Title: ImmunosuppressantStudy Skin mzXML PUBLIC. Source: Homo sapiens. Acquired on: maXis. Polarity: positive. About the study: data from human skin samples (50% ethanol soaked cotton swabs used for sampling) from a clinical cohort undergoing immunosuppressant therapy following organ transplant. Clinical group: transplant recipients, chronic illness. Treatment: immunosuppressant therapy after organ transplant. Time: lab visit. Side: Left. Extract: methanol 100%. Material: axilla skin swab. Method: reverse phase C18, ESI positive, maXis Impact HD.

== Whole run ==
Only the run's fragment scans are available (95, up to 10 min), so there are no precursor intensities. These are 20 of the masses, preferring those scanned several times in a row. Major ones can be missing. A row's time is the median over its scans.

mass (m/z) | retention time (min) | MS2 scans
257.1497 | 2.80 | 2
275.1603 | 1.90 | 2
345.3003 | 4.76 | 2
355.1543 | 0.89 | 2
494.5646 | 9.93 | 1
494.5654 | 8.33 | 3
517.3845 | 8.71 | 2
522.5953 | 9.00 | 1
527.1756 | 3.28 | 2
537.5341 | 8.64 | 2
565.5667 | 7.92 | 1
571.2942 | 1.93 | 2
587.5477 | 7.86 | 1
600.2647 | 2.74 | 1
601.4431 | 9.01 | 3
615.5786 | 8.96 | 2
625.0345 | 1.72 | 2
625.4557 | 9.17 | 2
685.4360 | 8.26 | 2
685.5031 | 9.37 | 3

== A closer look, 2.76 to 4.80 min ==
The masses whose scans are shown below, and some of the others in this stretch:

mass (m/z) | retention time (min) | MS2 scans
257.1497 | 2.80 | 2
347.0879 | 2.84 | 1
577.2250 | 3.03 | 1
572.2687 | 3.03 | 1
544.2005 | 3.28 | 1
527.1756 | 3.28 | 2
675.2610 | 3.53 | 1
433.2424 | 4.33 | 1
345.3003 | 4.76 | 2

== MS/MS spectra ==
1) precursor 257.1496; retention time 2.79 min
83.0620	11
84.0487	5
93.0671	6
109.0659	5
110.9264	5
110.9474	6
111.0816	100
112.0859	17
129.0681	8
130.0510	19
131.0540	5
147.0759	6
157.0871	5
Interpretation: By mass alone: 147.0759 C5H11N2O3+, 130.0510 C5H8NO3+, 109.0659 C7H9O+. Formula: undetermined. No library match.

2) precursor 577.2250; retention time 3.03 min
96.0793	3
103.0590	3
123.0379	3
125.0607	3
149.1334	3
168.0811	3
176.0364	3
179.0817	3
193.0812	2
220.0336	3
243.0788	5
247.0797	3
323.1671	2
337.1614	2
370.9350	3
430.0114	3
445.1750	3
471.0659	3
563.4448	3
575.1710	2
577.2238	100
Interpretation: Composition C27H38NaO12+; not identified further. This ion alone may not settle the call.

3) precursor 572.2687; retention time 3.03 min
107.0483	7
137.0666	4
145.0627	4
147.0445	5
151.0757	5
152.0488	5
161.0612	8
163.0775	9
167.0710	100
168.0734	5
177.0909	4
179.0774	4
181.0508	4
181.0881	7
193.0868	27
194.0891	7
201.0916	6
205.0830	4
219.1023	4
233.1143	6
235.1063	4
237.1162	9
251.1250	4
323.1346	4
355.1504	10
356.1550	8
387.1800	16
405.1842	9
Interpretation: Fragments: 356.1550 C13H26NO10+, 201.0916 C13H13O2+, 193.0868 C11H13O3+, 167.0710 C9H11O3+, 152.0488 C11H6N+, 107.0483 C7H7O+. Tentatively Ssioriside, COc1cc(CC(CO)C(COC2OCC(O)C(O)C2O)Cc2cc(OC)c(O)c(OC)c2)cc(OC)c1O or a related isomer (C27H38O12, [M+NH4]+). Likely class: Lignan glycosides.

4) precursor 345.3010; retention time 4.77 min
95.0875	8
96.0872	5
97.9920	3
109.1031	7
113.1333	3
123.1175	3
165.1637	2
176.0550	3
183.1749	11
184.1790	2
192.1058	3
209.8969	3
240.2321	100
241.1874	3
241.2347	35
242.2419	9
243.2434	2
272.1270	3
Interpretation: Best ion formula, uncertain: C19H39N2O3+. The selected precursor is its M+2 isotope peak.

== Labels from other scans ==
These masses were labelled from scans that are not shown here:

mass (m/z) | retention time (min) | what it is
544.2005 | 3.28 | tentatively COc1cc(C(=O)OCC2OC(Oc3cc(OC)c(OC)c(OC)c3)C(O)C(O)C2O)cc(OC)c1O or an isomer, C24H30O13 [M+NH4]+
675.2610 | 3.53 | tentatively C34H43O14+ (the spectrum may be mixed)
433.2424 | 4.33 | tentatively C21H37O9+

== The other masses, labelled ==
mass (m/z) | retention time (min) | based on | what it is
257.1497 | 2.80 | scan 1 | unassigned
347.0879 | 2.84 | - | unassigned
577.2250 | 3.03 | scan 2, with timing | probably [M+Na]+ of the molecule that gives 572.2687 (tentatively Ssioriside or an isomer)
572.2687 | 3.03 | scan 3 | tentatively Ssioriside or an isomer, C27H38O12 [M+NH4]+
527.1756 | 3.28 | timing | probably [M+H]+ of the molecule that gives 544.2005 (C24H30O13)
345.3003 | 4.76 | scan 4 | perhaps an isotope peak of C19H39N2O3+

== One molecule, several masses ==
- At 3.03 min, 2 masses probably come from one molecule, tentatively Ssioriside or an isomer (C27H38O12): 572.2687 [M+NH4]+ and 577.2250 [M+Na]+.
- At 3.28 min, 2 masses probably come from one molecule, tentatively COc1cc(C(=O)OCC2OC(Oc3cc(OC)c(OC)c(OC)c3)C(O)C(O)C2O)cc(OC)c1O or an isomer (C24H30O13): 544.2005 [M+NH4]+ and 527.1756 [M+H]+.